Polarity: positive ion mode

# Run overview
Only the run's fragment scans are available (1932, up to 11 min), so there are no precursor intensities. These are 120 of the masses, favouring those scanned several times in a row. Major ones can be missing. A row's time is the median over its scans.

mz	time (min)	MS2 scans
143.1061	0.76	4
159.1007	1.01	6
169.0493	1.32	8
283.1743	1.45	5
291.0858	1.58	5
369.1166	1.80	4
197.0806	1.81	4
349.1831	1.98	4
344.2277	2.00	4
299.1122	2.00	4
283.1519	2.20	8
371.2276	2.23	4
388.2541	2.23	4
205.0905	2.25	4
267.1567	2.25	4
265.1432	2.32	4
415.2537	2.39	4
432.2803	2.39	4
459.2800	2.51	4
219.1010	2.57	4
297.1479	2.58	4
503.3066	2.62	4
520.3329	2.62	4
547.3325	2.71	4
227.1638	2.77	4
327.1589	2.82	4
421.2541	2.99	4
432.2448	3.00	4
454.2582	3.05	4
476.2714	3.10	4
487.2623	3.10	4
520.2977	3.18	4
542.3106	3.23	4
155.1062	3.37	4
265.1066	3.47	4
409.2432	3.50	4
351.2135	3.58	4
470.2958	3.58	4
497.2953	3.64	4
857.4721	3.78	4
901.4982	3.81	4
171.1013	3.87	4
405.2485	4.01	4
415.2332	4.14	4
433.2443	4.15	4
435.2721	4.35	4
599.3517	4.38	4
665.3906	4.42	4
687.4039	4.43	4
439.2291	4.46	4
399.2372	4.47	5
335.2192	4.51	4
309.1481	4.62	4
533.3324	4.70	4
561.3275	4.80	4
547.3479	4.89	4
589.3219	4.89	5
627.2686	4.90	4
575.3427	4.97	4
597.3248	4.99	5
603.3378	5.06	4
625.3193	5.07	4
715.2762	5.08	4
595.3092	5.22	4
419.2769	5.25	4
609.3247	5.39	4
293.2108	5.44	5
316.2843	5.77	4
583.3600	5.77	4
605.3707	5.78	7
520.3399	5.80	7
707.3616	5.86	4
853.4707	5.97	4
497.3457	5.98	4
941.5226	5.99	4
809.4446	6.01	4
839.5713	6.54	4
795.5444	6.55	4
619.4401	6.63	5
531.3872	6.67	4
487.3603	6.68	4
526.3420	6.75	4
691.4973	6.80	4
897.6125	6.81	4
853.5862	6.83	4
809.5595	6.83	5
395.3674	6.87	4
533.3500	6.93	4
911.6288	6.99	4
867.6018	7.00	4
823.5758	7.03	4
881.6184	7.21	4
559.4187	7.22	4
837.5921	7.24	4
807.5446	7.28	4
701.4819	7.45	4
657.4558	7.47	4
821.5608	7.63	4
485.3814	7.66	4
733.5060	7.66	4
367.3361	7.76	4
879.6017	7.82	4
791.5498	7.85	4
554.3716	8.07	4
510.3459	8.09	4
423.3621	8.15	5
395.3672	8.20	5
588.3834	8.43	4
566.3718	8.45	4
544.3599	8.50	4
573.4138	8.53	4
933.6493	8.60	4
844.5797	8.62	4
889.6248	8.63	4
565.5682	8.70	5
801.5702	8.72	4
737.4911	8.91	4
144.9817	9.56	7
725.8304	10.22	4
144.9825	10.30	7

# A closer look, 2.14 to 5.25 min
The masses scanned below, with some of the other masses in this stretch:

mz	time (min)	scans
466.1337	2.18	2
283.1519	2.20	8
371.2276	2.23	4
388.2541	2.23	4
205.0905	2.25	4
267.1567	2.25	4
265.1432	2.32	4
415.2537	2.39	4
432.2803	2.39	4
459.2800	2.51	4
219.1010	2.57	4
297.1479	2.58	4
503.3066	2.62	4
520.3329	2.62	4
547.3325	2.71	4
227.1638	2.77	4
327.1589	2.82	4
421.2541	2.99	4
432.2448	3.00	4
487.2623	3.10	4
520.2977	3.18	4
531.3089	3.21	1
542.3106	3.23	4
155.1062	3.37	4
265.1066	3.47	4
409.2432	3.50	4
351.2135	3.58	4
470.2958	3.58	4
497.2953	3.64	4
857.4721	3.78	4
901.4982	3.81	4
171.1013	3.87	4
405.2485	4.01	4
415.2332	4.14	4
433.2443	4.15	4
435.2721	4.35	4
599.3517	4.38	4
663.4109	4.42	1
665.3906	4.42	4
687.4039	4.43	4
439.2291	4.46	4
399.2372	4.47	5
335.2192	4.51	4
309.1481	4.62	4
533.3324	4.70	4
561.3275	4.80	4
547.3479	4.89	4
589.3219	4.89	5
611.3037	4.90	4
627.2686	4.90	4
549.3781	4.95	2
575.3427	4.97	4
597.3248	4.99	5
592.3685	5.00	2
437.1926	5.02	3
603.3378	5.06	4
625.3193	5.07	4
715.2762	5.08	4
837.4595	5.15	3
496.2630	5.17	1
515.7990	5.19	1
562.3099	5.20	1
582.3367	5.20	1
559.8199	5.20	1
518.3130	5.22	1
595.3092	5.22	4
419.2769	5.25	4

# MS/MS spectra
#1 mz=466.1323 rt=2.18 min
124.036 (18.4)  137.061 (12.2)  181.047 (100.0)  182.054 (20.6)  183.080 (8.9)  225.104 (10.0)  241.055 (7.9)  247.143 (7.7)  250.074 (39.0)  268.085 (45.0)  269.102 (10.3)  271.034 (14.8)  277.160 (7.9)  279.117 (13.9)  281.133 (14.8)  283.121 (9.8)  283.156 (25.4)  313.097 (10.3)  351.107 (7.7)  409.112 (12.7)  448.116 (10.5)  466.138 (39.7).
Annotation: Best ion formula, uncertain: C21H24NO11+. A better scan would help confirm this.

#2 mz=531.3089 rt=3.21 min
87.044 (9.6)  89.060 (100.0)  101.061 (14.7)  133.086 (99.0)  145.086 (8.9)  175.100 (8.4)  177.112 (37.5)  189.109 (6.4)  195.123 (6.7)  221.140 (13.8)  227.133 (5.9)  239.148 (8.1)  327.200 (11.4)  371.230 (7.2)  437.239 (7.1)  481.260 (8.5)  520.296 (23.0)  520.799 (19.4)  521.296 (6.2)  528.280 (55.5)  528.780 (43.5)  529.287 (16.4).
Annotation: By mass alone: 145.086 C7H13O3+, 133.086 C6H13O3+, 89.060 C4H9O2+, 87.044 C4H7O2+.

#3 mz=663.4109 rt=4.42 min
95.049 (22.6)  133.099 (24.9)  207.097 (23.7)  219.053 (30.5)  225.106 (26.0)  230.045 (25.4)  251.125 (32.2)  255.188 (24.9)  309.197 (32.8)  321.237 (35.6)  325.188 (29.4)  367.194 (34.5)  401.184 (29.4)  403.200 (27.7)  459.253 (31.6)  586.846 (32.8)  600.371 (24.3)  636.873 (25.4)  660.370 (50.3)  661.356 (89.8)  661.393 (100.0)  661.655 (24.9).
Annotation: By mass alone: 95.049 C6H7O+.

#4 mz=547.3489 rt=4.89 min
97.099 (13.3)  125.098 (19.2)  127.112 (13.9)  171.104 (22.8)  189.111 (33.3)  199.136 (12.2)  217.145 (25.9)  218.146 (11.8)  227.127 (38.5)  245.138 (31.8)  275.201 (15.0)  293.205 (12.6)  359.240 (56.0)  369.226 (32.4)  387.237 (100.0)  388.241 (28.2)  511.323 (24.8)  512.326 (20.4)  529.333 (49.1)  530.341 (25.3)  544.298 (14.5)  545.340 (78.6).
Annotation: By mass alone: 127.112 C8H15O+.

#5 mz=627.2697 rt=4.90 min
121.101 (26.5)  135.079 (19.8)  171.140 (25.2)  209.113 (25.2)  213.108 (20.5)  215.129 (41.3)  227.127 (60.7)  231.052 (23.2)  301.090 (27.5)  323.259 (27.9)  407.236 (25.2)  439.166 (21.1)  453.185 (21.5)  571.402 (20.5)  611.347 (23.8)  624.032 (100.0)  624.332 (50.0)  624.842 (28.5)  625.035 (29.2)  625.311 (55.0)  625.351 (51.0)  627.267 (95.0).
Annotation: Best ion formula, uncertain: C36H39N2O8+. Another ion of the same compound would help confirm this.

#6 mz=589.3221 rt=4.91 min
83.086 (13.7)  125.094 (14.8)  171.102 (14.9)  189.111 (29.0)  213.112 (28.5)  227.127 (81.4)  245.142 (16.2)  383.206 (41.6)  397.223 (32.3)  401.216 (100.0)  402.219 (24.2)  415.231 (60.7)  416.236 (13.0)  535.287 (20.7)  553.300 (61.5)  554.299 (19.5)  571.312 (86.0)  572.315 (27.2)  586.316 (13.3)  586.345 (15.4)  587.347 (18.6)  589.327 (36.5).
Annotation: Best ion formula, uncertain: C29H49O12+.
Assigned peaks: 589.327 = C29H49O12+ (precursor); 571.312 = C29H47O11+; 553.300 = C29H45O10+; 415.231 = C21H35O8+; 401.216 = C20H33O8+; 397.223 = C21H33O7+; 383.206 = C20H31O7+; 227.127 = C12H19O4+; 213.112 = C11H17O4+; 189.111 = C9H17O4+

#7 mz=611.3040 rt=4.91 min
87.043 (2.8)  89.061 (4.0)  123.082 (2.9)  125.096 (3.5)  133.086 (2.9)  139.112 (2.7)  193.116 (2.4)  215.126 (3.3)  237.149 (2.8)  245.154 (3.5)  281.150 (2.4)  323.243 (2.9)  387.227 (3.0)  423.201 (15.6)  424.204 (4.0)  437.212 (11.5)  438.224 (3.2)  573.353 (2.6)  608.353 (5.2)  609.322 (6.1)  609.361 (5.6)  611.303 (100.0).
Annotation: Best ion formula, uncertain: C29H48NaO12+. A better scan would help confirm this.

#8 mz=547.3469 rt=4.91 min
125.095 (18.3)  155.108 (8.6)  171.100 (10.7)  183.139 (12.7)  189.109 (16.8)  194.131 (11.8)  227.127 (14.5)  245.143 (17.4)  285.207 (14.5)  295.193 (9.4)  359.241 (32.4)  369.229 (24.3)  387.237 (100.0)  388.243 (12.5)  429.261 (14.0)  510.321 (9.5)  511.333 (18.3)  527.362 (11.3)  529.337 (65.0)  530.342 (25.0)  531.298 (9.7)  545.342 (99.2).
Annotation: Neutral losses: H2O to 529.337.

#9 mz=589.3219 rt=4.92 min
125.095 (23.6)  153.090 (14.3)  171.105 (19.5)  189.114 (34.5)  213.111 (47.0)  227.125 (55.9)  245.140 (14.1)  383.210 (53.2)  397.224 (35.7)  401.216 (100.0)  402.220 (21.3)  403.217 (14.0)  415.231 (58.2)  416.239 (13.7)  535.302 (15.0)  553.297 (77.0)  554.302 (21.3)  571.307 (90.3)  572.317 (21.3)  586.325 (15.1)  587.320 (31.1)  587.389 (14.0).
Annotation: Composition C29H49O12+; not identified further. A better scan would help confirm this.

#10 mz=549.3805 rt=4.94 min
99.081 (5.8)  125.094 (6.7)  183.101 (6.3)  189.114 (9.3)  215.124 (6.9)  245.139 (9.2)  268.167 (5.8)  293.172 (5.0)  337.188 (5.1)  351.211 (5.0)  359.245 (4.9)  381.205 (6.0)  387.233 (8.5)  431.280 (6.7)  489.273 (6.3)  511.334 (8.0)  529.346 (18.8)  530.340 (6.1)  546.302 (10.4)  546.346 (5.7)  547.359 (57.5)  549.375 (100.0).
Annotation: By mass alone: 99.081 C6H11O+.

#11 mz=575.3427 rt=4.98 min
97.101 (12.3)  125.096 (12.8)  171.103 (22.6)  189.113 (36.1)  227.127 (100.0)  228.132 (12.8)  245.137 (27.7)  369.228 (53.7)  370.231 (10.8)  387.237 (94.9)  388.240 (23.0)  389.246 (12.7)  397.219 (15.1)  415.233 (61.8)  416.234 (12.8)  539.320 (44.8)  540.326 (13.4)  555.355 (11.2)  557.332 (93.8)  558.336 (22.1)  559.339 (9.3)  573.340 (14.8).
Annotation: Best ion formula, uncertain: C29H51O11+.
Assigned peaks: 557.332 = C29H49O10+; 539.320 = C29H47O9+; 415.233 = C21H35O8+; 387.237 = C20H35O7+; 369.228 = C20H33O6+; 245.137 = C12H21O5+; 227.127 = C12H19O4+; 125.096 = C8H13O+; 97.101 = C7H13+

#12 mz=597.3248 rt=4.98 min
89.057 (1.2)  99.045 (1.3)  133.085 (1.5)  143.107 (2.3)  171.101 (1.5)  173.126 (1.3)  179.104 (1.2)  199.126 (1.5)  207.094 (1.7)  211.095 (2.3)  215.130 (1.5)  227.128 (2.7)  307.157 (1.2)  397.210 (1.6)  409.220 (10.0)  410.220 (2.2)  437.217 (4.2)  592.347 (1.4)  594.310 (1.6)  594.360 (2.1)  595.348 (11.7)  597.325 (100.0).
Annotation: Composition C29H50NaO11+; not identified further. A better scan would help confirm this.

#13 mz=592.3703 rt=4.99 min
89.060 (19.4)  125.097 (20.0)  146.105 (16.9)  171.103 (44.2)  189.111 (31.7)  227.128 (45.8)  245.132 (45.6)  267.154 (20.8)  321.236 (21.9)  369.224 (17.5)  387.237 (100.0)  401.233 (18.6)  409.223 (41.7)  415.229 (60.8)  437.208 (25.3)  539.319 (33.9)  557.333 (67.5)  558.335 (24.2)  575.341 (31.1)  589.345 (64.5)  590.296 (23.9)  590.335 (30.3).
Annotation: Best ion formula, uncertain: C30H50N5O7+. Estimated probability 0.55.
Assigned peaks: 575.341 = C30H47N4O7+; 557.333 = C30H45N4O6+; 415.229 = C19H33N3O7+•; 409.223 = C22H33O7+; 401.233 = C24H33O5+; 369.224 = C18H31N3O5+•; 267.154 = C10H23N2O6+; 245.132 = C19H17+; 171.103 = C12H13N+•; 125.097 = C8H13O+

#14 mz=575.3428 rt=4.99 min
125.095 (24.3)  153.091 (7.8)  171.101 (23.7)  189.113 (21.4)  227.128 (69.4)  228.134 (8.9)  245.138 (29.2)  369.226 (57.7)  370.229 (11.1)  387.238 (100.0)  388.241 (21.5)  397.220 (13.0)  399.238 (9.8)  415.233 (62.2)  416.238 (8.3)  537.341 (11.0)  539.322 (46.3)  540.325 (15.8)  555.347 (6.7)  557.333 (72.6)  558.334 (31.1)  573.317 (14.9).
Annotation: Best ion formula, uncertain: C29H51O11+.
Assigned peaks: 557.333 = C29H49O10+; 539.322 = C29H47O9+; 415.233 = C21H35O8+; 399.238 = C21H35O7+; 397.220 = C21H33O7+; 387.238 = C20H35O7+; 369.226 = C20H33O6+; 245.138 = C12H21O5+; 227.128 = C12H19O4+; 171.101 = C9H15O3+; 153.091 = C9H13O2+

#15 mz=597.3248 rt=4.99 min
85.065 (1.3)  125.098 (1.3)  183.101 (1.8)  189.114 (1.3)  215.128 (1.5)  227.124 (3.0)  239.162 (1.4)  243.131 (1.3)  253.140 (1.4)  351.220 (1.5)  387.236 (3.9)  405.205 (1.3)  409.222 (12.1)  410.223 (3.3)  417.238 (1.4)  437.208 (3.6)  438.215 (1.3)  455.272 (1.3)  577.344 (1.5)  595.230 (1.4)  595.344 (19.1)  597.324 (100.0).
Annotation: Composition C29H50NaO11+; not identified further. A better scan would help confirm this.

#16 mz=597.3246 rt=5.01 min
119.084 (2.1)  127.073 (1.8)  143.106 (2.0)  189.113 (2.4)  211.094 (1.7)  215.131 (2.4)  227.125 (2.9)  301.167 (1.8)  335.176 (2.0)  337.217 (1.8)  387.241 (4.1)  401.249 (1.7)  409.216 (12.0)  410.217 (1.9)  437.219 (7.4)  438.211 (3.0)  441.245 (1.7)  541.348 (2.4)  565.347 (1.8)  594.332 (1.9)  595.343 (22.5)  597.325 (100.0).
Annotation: Composition C29H50NaO11+; not identified further. A better scan would help confirm this.

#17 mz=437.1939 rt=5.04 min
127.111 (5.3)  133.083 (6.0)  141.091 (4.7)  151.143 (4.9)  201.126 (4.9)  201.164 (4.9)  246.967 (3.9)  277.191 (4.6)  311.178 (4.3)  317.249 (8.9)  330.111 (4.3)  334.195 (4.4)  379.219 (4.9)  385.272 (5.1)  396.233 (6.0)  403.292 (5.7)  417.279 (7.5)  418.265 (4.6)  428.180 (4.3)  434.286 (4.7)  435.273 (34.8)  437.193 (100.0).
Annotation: Best ion formula, uncertain: C24H30NaO6+. A better scan would help confirm this.

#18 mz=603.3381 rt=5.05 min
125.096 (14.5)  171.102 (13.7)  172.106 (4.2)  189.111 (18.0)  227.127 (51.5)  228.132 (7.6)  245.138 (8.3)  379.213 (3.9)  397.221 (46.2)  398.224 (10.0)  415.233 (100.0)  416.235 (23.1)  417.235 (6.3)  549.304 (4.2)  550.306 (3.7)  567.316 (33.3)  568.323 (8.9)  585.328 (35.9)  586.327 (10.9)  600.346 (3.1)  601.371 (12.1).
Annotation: Best ion formula, uncertain: C30H51O12+.
Assigned peaks: 585.328 = C30H49O11+; 567.316 = C30H47O10+; 549.304 = C30H45O9+; 415.233 = C21H35O8+; 397.221 = C21H33O7+; 245.138 = C12H21O5+; 227.127 = C12H19O4+; 189.111 = C9H17O4+; 171.102 = C9H15O3+; 125.096 = C8H13O+

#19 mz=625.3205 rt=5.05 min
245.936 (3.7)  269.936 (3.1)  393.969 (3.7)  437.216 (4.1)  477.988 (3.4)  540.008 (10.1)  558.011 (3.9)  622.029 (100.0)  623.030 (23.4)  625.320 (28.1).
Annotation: Best ion formula, uncertain: C30H50NaO12+. Another ion of the same compound would help confirm this. Much of the strong signal is not assigned to this ion.

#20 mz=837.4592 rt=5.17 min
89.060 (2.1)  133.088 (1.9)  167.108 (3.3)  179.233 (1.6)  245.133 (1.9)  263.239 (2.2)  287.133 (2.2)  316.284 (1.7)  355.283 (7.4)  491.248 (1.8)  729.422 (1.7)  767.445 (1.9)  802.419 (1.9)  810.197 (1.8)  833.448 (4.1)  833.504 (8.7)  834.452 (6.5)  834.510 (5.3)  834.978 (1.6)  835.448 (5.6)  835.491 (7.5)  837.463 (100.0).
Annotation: Neutral losses: H2O + NH3 to 802.419. By mass alone: 89.060 C4H9O2+.

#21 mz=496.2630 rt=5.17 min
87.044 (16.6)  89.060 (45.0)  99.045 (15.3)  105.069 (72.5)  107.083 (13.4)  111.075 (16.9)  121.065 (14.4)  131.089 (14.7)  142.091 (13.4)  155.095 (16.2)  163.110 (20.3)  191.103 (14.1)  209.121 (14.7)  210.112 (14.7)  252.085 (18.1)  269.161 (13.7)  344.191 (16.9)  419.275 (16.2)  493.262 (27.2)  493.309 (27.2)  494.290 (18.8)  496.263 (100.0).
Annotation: By mass alone: 121.065 C8H9O+, 89.060 C4H9O2+, 87.044 C4H7O2+.

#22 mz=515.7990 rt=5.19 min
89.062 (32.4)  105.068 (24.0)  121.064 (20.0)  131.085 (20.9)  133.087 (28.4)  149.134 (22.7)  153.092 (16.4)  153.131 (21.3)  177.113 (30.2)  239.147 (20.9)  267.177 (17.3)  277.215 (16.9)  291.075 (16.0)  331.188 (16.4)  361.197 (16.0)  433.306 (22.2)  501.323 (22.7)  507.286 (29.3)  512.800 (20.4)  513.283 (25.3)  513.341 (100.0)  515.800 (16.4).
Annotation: By mass alone: 131.085 C10H11+.

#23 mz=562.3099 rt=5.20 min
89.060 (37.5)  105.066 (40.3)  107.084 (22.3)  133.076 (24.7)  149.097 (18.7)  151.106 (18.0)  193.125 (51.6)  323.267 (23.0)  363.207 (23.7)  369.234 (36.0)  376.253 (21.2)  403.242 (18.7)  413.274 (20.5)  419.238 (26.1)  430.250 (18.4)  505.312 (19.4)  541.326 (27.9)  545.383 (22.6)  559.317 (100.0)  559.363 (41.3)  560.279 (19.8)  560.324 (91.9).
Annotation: By mass alone: 133.076 C8H9N2+, 89.060 C4H9O2+.

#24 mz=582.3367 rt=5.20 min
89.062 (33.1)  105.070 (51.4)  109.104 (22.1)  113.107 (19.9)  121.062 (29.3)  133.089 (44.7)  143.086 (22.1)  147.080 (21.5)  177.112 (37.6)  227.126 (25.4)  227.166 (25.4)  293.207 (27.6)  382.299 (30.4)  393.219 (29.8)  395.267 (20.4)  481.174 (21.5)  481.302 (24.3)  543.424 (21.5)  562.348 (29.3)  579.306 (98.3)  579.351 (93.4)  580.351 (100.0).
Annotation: By mass alone: 113.107 C6H13N2+, 105.070 C8H9+.

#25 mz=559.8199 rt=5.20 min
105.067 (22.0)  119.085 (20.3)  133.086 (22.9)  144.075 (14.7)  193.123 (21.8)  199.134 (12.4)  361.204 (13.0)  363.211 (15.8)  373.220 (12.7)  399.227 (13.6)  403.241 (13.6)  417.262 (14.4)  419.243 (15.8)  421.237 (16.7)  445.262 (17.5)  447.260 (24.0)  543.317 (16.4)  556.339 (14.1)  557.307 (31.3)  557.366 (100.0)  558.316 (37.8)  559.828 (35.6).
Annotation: By mass alone: 133.086 C6H13O3+, 119.085 C9H11+.

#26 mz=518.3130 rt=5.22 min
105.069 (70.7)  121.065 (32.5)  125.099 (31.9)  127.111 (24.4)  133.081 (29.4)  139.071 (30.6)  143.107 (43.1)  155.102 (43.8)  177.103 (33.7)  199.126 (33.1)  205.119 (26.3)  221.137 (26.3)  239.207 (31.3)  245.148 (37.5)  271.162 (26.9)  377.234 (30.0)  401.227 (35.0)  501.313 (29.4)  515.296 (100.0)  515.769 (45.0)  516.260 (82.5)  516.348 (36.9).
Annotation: By mass alone: 143.107 C8H15O2+, 127.111 C8H15O+, 105.069 C8H9+.

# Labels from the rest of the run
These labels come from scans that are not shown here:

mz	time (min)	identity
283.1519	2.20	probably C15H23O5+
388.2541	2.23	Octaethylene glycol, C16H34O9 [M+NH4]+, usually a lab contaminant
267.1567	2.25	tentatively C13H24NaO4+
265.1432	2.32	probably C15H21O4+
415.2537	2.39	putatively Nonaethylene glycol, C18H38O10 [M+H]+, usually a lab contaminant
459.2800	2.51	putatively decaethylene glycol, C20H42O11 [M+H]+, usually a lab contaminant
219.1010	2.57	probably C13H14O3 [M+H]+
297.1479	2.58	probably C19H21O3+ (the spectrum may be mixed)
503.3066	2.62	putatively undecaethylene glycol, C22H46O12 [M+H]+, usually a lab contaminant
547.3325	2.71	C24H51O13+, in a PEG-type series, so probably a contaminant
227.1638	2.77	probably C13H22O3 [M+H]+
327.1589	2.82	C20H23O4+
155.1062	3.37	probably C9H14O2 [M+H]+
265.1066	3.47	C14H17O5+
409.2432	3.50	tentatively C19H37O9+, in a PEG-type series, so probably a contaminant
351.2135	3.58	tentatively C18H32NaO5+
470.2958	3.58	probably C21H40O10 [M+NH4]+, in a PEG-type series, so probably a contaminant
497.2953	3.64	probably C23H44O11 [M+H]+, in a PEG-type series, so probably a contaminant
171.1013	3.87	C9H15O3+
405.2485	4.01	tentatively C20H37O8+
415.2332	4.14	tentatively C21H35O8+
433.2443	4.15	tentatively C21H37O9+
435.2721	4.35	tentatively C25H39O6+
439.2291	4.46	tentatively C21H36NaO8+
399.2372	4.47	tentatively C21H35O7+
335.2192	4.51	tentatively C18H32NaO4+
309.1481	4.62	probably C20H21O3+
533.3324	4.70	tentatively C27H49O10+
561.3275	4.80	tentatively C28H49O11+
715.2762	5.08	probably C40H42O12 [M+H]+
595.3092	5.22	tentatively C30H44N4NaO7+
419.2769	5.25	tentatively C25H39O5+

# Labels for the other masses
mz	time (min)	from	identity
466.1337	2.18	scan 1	tentatively C21H24NO11+
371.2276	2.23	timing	probably [M+H]+ of the molecule that gives 388.2541 (Octaethylene glycol), usually a lab contaminant
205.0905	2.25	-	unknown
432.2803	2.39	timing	probably [M+NH4]+ of the molecule that gives 415.2537 (putatively Nonaethylene glycol), usually a lab contaminant
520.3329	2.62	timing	probably [M+NH4]+ of the molecule that gives 503.3066 (putatively undecaethylene glycol), usually a lab contaminant
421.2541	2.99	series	probably a PEG-type polymer or detergent, in a series 44.026 Da apart in neutral mass
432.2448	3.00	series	probably a PEG-type polymer or detergent, in a series 44.026 Da apart in neutral mass
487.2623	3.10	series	probably a PEG-type polymer or detergent, in a series 44.026 Da apart in neutral mass
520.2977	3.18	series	probably a PEG-type polymer or detergent, in a series 44.026 Da apart in neutral mass
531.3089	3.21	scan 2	unknown
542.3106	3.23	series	probably a PEG-type polymer or detergent, in a series 44.026 Da apart in neutral mass
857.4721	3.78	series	probably a PEG-type polymer or detergent, in a series 44.026 Da apart in neutral mass
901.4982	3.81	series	probably a PEG-type polymer or detergent, in a series 44.026 Da apart in neutral mass
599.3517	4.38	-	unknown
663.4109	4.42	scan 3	unknown
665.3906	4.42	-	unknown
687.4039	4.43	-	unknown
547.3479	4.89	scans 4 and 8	unknown
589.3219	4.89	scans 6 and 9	tentatively C29H49O12+
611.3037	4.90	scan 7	tentatively C29H48NaO12+
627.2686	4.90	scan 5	tentatively C36H39N2O8+
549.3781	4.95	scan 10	unknown
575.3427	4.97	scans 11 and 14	tentatively C29H51O11+
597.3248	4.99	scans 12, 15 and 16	probably C29H50NaO11+
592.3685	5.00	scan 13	tentatively C30H50N5O7+
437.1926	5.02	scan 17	tentatively C24H30NaO6+
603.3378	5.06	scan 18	tentatively C30H51O12+
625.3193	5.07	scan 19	tentatively C30H50NaO12+ (the spectrum may be mixed)
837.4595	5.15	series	probably a PEG-type polymer or detergent, in a series 44.026 Da apart in neutral mass
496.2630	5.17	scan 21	unknown
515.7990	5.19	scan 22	unknown
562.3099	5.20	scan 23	unknown
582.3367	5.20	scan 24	unknown
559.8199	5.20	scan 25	unknown
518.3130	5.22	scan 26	unknown

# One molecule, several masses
- At 2.23 min, 2 masses probably come from one molecule, Octaethylene glycol (C16H34O9), usually a lab contaminant: 388.2541 [M+NH4]+ and 371.2276 [M+H]+.
- At 2.39 min, 2 masses probably come from one molecule, putatively Nonaethylene glycol (C18H38O10), usually a lab contaminant: 415.2537 [M+H]+ and 432.2803 [M+NH4]+.
- At 2.62 min, 2 masses probably come from one molecule, putatively undecaethylene glycol (C22H46O12), usually a lab contaminant: 503.3066 [M+H]+ and 520.3329 [M+NH4]+.